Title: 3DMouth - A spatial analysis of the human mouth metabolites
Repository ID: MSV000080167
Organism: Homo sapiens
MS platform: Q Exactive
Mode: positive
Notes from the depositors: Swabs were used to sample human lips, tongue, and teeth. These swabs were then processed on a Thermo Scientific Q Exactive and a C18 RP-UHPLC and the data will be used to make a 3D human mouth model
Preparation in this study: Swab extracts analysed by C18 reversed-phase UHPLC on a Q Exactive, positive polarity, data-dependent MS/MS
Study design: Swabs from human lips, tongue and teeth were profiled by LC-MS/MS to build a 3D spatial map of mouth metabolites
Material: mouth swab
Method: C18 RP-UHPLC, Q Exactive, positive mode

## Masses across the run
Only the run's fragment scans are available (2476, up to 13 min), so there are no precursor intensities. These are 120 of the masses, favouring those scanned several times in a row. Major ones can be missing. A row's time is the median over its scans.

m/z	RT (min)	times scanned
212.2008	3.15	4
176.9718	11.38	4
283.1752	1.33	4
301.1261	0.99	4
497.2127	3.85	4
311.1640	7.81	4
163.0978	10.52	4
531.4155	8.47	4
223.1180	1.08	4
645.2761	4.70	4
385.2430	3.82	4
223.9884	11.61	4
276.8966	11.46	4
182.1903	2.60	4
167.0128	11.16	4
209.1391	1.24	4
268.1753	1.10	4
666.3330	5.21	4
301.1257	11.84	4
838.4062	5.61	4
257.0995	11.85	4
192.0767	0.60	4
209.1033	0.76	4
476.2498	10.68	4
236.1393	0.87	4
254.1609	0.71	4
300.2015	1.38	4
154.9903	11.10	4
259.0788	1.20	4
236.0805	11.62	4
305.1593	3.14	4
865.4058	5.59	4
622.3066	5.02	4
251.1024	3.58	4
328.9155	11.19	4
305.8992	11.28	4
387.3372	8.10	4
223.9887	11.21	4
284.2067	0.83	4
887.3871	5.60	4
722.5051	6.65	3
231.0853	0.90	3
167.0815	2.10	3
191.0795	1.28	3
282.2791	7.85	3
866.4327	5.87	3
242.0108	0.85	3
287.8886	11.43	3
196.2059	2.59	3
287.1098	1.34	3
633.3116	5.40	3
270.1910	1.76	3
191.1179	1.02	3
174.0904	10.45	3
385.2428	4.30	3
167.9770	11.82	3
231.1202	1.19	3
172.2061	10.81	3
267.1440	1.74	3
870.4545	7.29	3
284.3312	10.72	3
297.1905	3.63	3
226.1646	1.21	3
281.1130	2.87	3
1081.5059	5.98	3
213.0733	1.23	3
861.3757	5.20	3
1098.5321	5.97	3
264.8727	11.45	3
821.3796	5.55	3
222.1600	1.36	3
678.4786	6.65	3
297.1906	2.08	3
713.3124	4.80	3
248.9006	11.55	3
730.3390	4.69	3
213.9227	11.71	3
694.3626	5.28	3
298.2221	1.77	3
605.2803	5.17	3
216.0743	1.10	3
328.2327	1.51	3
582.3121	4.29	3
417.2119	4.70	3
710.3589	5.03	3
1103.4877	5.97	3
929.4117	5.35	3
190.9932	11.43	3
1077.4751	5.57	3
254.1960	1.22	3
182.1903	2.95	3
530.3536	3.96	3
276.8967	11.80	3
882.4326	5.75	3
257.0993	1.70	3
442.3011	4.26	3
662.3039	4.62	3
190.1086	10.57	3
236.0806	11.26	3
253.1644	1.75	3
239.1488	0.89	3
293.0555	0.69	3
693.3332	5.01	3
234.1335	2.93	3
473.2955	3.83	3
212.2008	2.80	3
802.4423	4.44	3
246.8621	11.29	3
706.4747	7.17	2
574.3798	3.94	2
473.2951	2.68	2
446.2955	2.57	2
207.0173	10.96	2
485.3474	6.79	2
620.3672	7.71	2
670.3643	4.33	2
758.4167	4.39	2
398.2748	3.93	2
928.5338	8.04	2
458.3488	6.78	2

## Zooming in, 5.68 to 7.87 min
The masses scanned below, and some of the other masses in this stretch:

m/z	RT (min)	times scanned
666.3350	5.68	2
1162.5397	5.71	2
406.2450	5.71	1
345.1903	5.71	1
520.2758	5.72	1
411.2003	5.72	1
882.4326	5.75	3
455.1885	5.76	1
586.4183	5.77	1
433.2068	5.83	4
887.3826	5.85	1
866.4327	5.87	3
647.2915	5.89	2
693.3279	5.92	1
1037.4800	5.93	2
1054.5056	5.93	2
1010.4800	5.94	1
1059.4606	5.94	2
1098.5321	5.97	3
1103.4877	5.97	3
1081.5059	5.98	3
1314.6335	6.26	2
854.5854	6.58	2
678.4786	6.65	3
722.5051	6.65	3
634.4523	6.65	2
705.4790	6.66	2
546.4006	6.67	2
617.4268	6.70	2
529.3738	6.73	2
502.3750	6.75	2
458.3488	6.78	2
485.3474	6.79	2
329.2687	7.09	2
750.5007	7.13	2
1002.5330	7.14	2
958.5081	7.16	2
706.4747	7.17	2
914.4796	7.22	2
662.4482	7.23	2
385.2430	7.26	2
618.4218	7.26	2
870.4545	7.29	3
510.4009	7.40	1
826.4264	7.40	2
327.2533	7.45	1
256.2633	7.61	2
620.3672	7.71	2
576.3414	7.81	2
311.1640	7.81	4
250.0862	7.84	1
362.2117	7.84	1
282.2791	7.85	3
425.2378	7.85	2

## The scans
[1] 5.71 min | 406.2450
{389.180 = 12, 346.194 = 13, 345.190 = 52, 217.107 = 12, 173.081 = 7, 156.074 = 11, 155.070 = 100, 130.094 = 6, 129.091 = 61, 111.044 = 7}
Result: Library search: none. Formula candidates: C19H36NO8+, score 0.27.

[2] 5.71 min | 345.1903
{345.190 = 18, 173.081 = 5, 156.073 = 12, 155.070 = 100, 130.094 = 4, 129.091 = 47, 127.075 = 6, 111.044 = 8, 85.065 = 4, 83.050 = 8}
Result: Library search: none. Formula candidates: C17H29O7+, score 0.77. Assuming C17H29O7+: peaks explained: 173.081 C8H13O4+, 129.091 C7H13O2+, 127.075 C7H11O2+, 111.044 C6H7O2+, 83.050 C5H7O+.

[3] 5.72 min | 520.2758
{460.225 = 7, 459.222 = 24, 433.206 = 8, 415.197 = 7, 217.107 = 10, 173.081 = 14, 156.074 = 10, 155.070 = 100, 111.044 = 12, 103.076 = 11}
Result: C24H42NO11+; most likely C24H38O11 as [M+NH4]+. No structure assigned. (p = 0.86).
Peak formulas, by exact mass: 103.076: C5H11O2+; 111.044: C6H7O2+; 173.081: C8H13O4+; 217.107: C10H17O5+; 415.197: C20H31O9+; 433.206: C20H33O10+ (C4H9NO lost); 459.222: C22H35O10+ (C2H7NO lost)

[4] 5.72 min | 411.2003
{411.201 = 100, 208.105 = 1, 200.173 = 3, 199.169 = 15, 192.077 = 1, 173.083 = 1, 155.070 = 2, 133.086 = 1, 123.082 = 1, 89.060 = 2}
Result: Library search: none. No formula scored well. Low-mass fragments fit 123.082 C8H11O+, 89.060 C4H9O2+.

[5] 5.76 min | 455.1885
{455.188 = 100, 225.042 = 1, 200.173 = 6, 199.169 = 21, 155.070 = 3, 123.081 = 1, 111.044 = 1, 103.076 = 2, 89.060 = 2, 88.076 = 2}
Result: [M+Na]+ of C20H32O10; best candidate, uncertain: 1,4,7,14,17,20-hexaoxacyclohexacosane-8,13,21,26-tetrone, O=C1CCCCC(=O)OCCOCCOC(=O)CCCCC(=O)OCCOCCO1. (p = 0.61). Likely class: Carboxylic acids and derivatives. This ion alone may not settle the call.
Peak formulas, by exact mass: 89.060: C4H9O2+; 103.076: C5H11O2+; 111.044: C6H7O2+; 123.081: C8H11O+; 199.169: C12H23O2+; 455.188: C20H32NaO10+ (precursor)

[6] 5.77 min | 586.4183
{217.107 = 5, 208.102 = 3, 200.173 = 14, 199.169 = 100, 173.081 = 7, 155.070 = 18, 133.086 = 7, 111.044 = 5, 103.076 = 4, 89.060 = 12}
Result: [M+NH4]+ of C28H56O11; best candidate, uncertain: CCCCCCCCCC(=O)OCCOCCOCCOCCOCCOCCOCCOCCOCCO. (p = 0.69). Likely class: Fatty Acyls.
Peak formulas, by exact mass: 89.060: C4H9O2+; 111.044: C6H7O2+; 173.081: C8H13O4+; 199.169: C12H23O2+; 217.107: C10H17O5+
Ranked candidates for C28H56O11 [M+NH4]+: CCCCCCCCCC(=O)OCCOCCOCCOCCOCCOCCOCCOCCOCCO (69%); none of these (31%)

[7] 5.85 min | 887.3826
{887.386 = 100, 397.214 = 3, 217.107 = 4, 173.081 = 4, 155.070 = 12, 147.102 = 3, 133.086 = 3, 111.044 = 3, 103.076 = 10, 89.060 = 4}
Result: C40H64NaO20+; most likely C40H64O20 as [M+Na]+. No structure assigned. This ion alone may not settle the call. (p = 0.81).
Peak formulas, by exact mass: 89.060: C4H9O2+; 103.076: C5H11O2+; 111.044: C6H7O2+; 147.102: C7H15O3+; 173.081: C8H13O4+; 217.107: C10H17O5+; 887.386: C40H64NaO20+ (precursor)

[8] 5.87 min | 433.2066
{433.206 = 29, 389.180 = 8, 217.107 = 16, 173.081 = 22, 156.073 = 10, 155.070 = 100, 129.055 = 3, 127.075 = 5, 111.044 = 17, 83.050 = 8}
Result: [M+H]+ of C20H32O10; best candidate, uncertain: 1,4,7,14,17,20-hexaoxacyclohexacosane-8,13,21,26-tetrone, O=C1CCCCC(=O)OCCOCCOC(=O)CCCCC(=O)OCCOCCO1. (p = 0.67). Likely class: Carboxylic acids and derivatives.
Peak formulas, by exact mass: 83.050: C5H7O+; 111.044: C6H7O2+; 127.075: C7H11O2+; 173.081: C8H13O4+; 217.107: C10H17O5+; 389.180: C18H29O9+ (C2H4O lost); 433.206: C20H33O10+ (precursor)
Ranked candidates for C20H32O10 [M+H]+: 1,4,7,14,17,20-hexaoxacyclohexacosane-8,13,21,26-tetrone, O=C1CCCCC(=O)OCCOCCOC(=O)CCCCC(=O)OCCOCCO1 (67%); none of these (33%)

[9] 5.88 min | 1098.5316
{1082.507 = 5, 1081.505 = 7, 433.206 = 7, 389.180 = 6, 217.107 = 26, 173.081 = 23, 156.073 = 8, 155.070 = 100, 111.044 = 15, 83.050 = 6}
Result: C50H84NO25+; most likely C50H80O25 as [M+NH4]+. No structure assigned. (p = 0.75).
Peak formulas, by exact mass: 83.050: C5H7O+; 111.044: C6H7O2+; 173.081: C8H13O4+; 217.107: C10H17O5+; 389.180: C18H29O9+; 433.206: C20H33O10+; 1081.505: C50H81O25+ (NH3 lost); 1082.507: C49H80NO25+ (CH4 lost)

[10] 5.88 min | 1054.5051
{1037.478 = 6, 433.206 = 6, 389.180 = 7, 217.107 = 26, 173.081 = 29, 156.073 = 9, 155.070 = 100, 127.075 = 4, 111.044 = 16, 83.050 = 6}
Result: Best ion formula, uncertain: C48H80NO24+. (p = 0.69).
Peak formulas, by exact mass: 83.050: C5H7O+; 111.044: C6H7O2+; 127.075: C7H11O2+; 173.081: C8H13O4+; 217.107: C10H17O5+; 389.180: C18H29O9+; 433.206: C20H33O10+; 1037.478: C48H77O24+ (NH3 lost)

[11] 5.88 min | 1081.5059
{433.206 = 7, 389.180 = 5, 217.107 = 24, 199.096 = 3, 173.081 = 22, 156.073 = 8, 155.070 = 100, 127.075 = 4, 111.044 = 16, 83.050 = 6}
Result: Comes out with scan 9, and the two masses fit one molecule, C50H80O25, as [M+NH4]+ there and [M+H]+ here. That would make the ion C50H81O25+.
Peak formulas, by exact mass: 83.050: C5H7O+; 111.044: C6H7O2+; 127.075: C7H11O2+; 173.081: C8H13O4+; 217.107: C10H17O5+; 389.180: C18H29O9+; 433.206: C20H33O10+

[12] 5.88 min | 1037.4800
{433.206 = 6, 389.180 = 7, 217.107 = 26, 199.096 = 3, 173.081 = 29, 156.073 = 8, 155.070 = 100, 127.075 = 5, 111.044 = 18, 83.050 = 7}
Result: Best ion formula, uncertain: C48H77O24+. (p = 0.85).
Peak formulas, by exact mass: 83.050: C5H7O+; 111.044: C6H7O2+; 127.075: C7H11O2+; 173.081: C8H13O4+; 217.107: C10H17O5+; 389.180: C18H29O9+; 433.206: C20H33O10+

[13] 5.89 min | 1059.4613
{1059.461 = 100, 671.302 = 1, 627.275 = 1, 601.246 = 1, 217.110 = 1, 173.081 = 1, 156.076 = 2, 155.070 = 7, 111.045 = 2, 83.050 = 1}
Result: C48H76NaO24+; most likely C48H76O24 as [M+Na]+. No structure assigned. This ion alone may not settle the call. (p = 0.72).
Peak formulas, by exact mass: 83.050: C5H7O+; 111.045: C6H7O2+; 173.081: C8H13O4+; 1059.461: C48H76NaO24+ (precursor)

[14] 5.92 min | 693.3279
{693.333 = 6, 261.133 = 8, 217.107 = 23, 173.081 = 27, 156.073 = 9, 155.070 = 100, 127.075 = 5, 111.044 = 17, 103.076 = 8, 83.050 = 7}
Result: C32H53O16+; most likely C32H52O16 as [M+H]+. No structure assigned. (p = 0.77).
Peak formulas, by exact mass: 83.050: C5H7O+; 103.076: C5H11O2+; 111.044: C6H7O2+; 127.075: C7H11O2+; 173.081: C8H13O4+; 217.107: C10H17O5+; 261.133: C12H21O6+; 693.333: C32H53O16+ (precursor)

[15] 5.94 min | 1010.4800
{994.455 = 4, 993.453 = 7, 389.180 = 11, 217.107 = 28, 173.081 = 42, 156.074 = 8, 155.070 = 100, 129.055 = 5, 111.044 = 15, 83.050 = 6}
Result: Best ion formula, uncertain: C46H76NO23+. (p = 0.58).
Peak formulas, by exact mass: 83.050: C5H7O+; 111.044: C6H7O2+; 129.055: C6H9O3+; 173.081: C8H13O4+; 217.107: C10H17O5+; 389.180: C18H29O9+; 993.453: C46H73O23+ (NH3 lost); 994.455: C45H72NO23+ (CH4 lost)

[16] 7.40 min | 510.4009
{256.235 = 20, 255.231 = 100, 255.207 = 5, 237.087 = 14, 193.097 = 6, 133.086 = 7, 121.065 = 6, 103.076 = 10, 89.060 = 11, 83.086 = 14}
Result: [M+NH4]+ of C26H52O8; a weak lead is CCCCCCCCCCCCCC(=O)OCCOCCOCCOCCOCCOCCO or something close to it. (p = 0.61). Likely class: Fatty Acyls.
Peak formulas, by exact mass: 83.086: C6H11+; 89.060: C4H9O2+; 103.076: C5H11O2+; 121.065: C8H9O+; 255.231: C16H31O2+

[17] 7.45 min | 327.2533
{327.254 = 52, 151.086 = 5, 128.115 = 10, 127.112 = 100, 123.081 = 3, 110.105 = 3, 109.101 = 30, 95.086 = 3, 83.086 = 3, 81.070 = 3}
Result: Composition C19H35O4+; not identified further. (p = 1.00).
Peak formulas, by exact mass: 109.101: C8H13+; 127.112: C8H15O+; 327.254: C19H35O4+ (precursor)

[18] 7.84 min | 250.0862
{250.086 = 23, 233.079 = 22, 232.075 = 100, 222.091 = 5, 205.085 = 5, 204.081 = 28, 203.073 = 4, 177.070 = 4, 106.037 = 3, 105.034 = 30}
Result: Composition C16H12NO2+; not identified further. (p = 1.00).
Peak formulas, by exact mass: 105.034: C7H5O+; 204.081: C15H10N+ (CH2O2 lost); 222.091: C15H12NO+ (CO lost); 232.075: C16H10NO+ (H2O lost); 250.086: C16H12NO2+ (precursor)

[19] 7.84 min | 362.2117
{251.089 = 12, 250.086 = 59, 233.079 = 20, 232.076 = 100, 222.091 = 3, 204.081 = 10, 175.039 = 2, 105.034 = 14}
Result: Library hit: Octocrylene; C24H27NO2; [M+H]+; C(C)CCC(CC)COC(=O)C(C#N)=C(c1ccccc1)c1ccccc1. Class: Benzene and substituted derivatives.
Peak formulas, by exact mass: 204.081: C15H10N+; 222.091: C15H12NO+; 232.076: C16H10NO+; 250.086: C16H12NO2+

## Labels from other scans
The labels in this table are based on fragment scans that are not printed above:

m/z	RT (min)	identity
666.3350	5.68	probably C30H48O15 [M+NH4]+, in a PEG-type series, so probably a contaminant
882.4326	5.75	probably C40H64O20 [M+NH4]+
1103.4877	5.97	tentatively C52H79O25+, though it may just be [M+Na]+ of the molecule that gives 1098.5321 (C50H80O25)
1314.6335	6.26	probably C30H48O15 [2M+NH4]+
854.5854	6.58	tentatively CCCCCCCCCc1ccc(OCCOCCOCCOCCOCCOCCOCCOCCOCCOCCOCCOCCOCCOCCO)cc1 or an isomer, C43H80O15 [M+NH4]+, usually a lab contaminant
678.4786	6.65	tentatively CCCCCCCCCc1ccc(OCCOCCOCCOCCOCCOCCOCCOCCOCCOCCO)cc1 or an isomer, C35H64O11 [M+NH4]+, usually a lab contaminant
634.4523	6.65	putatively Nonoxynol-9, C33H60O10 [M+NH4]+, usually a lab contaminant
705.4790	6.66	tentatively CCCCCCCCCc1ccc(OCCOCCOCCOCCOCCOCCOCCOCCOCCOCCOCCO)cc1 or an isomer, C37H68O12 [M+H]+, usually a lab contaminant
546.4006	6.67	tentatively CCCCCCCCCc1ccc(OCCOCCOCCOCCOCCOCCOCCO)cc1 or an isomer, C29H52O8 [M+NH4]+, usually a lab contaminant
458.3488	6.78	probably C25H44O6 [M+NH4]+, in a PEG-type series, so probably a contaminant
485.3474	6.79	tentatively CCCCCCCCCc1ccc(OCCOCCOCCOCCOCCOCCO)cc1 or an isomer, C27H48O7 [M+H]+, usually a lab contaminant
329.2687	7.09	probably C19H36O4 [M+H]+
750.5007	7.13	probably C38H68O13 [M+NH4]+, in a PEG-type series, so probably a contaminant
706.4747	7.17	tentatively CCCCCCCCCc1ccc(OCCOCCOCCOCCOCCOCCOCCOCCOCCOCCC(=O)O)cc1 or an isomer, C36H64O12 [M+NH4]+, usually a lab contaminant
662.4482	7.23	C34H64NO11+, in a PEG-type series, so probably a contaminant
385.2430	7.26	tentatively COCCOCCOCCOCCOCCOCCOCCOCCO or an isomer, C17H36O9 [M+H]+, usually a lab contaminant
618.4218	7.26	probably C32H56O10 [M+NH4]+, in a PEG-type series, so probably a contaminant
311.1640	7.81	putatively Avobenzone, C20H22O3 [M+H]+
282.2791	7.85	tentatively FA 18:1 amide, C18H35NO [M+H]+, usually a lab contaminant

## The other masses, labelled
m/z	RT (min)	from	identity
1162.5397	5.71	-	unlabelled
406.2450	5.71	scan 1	unlabelled
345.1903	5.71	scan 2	unlabelled
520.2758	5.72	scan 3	probably C24H38O11 [M+NH4]+
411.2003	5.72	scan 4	unlabelled
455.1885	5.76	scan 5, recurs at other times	tentatively 1,4,7,14,17,20-hexaoxacyclohexacosane-8,13,21,26-tetrone, C20H32O10 [M+Na]+, usually a lab contaminant (perhaps background, or a peak's tail)
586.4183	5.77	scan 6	tentatively CCCCCCCCCC(=O)OCCOCCOCCOCCOCCOCCOCCOCCOCCO, C28H56O11 [M+NH4]+, usually a lab contaminant
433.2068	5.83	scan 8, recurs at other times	tentatively 1,4,7,14,17,20-hexaoxacyclohexacosane-8,13,21,26-tetrone, C20H32O10 [M+H]+, usually a lab contaminant (perhaps background, or a peak's tail)
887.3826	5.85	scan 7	probably C40H64O20 [M+Na]+
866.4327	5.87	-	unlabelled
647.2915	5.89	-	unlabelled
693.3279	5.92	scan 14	probably C32H52O16 [M+H]+
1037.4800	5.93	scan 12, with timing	probably [M+H]+ of the molecule that gives 1059.4606 (C48H76O24)
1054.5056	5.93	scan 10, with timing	probably [M+NH4]+ of the molecule that gives 1059.4606 (C48H76O24)
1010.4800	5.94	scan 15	tentatively C46H76NO23+
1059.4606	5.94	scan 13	probably C48H76O24 [M+Na]+
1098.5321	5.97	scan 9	probably C50H80O25 [M+NH4]+
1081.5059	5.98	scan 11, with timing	probably [M+H]+ of the molecule that gives 1098.5321 (C50H80O25)
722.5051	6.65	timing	probably [M+NH4]+ of the molecule that gives 705.4790 (C37H68O12), usually a lab contaminant
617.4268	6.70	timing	probably [M+H]+ of the molecule that gives 634.4523 (putatively Nonoxynol-9), usually a lab contaminant
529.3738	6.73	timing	probably [M+H]+ of the molecule that gives 546.4006 (tentatively CCCCCCCCCc1ccc(OCCOCCOCCOCCOCCOCCOCCO)cc1 or an isomer), usually a lab contaminant
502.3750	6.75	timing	probably [M+NH4]+ of the molecule that gives 485.3474 (tentatively CCCCCCCCCc1ccc(OCCOCCOCCOCCOCCOCCO)cc1 or an isomer), usually a lab contaminant
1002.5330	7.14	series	probably a PEG-type polymer or detergent, in a series 44.026 Da apart in neutral mass
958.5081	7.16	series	probably a PEG-type polymer or detergent, in a series 44.026 Da apart in neutral mass
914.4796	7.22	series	probably a PEG-type polymer or detergent, in a series 44.026 Da apart in neutral mass
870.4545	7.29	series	probably a PEG-type polymer or detergent, in a series 44.026 Da apart in neutral mass
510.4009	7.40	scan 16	tentatively CCCCCCCCCCCCCC(=O)OCCOCCOCCOCCOCCOCCO or an isomer, C26H52O8 [M+NH4]+, usually a lab contaminant
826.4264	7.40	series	probably a PEG-type polymer or detergent, in a series 44.026 Da apart in neutral mass
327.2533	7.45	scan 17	C19H35O4+
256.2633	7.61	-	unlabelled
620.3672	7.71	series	probably a PEG-type polymer or detergent, in a series 44.026 Da apart in neutral mass
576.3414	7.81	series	probably a PEG-type polymer or detergent, in a series 44.026 Da apart in neutral mass
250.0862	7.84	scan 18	C16H12NO2+
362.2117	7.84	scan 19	putatively Octocrylene, C24H27NO2 [M+H]+, usually a lab contaminant
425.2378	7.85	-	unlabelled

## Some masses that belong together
- At 5.94 min, 3 masses probably come from one molecule, C48H76O24: 1059.4606 [M+Na]+, 1037.4800 [M+H]+ and 1054.5056 [M+NH4]+.
- At 5.97 min, 2 masses probably come from one molecule, C50H80O25: 1098.5321 [M+NH4]+ and 1081.5059 [M+H]+.
- At 6.65 min, 2 masses probably come from one molecule, putatively Nonoxynol-9 (C33H60O10), usually a lab contaminant: 634.4523 [M+NH4]+ and 617.4268 [M+H]+.
- At 6.66 min, 2 masses probably come from one molecule, tentatively CCCCCCCCCc1ccc(OCCOCCOCCOCCOCCOCCOCCOCCOCCOCCOCCO)cc1 or an isomer (C37H68O12), usually a lab contaminant: 705.4790 [M+H]+ and 722.5051 [M+NH4]+.
- At 6.67 min, 2 masses probably come from one molecule, tentatively CCCCCCCCCc1ccc(OCCOCCOCCOCCOCCOCCOCCO)cc1 or an isomer (C29H52O8), usually a lab contaminant: 546.4006 [M+NH4]+ and 529.3738 [M+H]+.
- At 6.79 min, 2 masses probably come from one molecule, tentatively CCCCCCCCCc1ccc(OCCOCCOCCOCCOCCOCCO)cc1 or an isomer (C27H48O7), usually a lab contaminant: 485.3474 [M+H]+ and 502.3750 [M+NH4]+.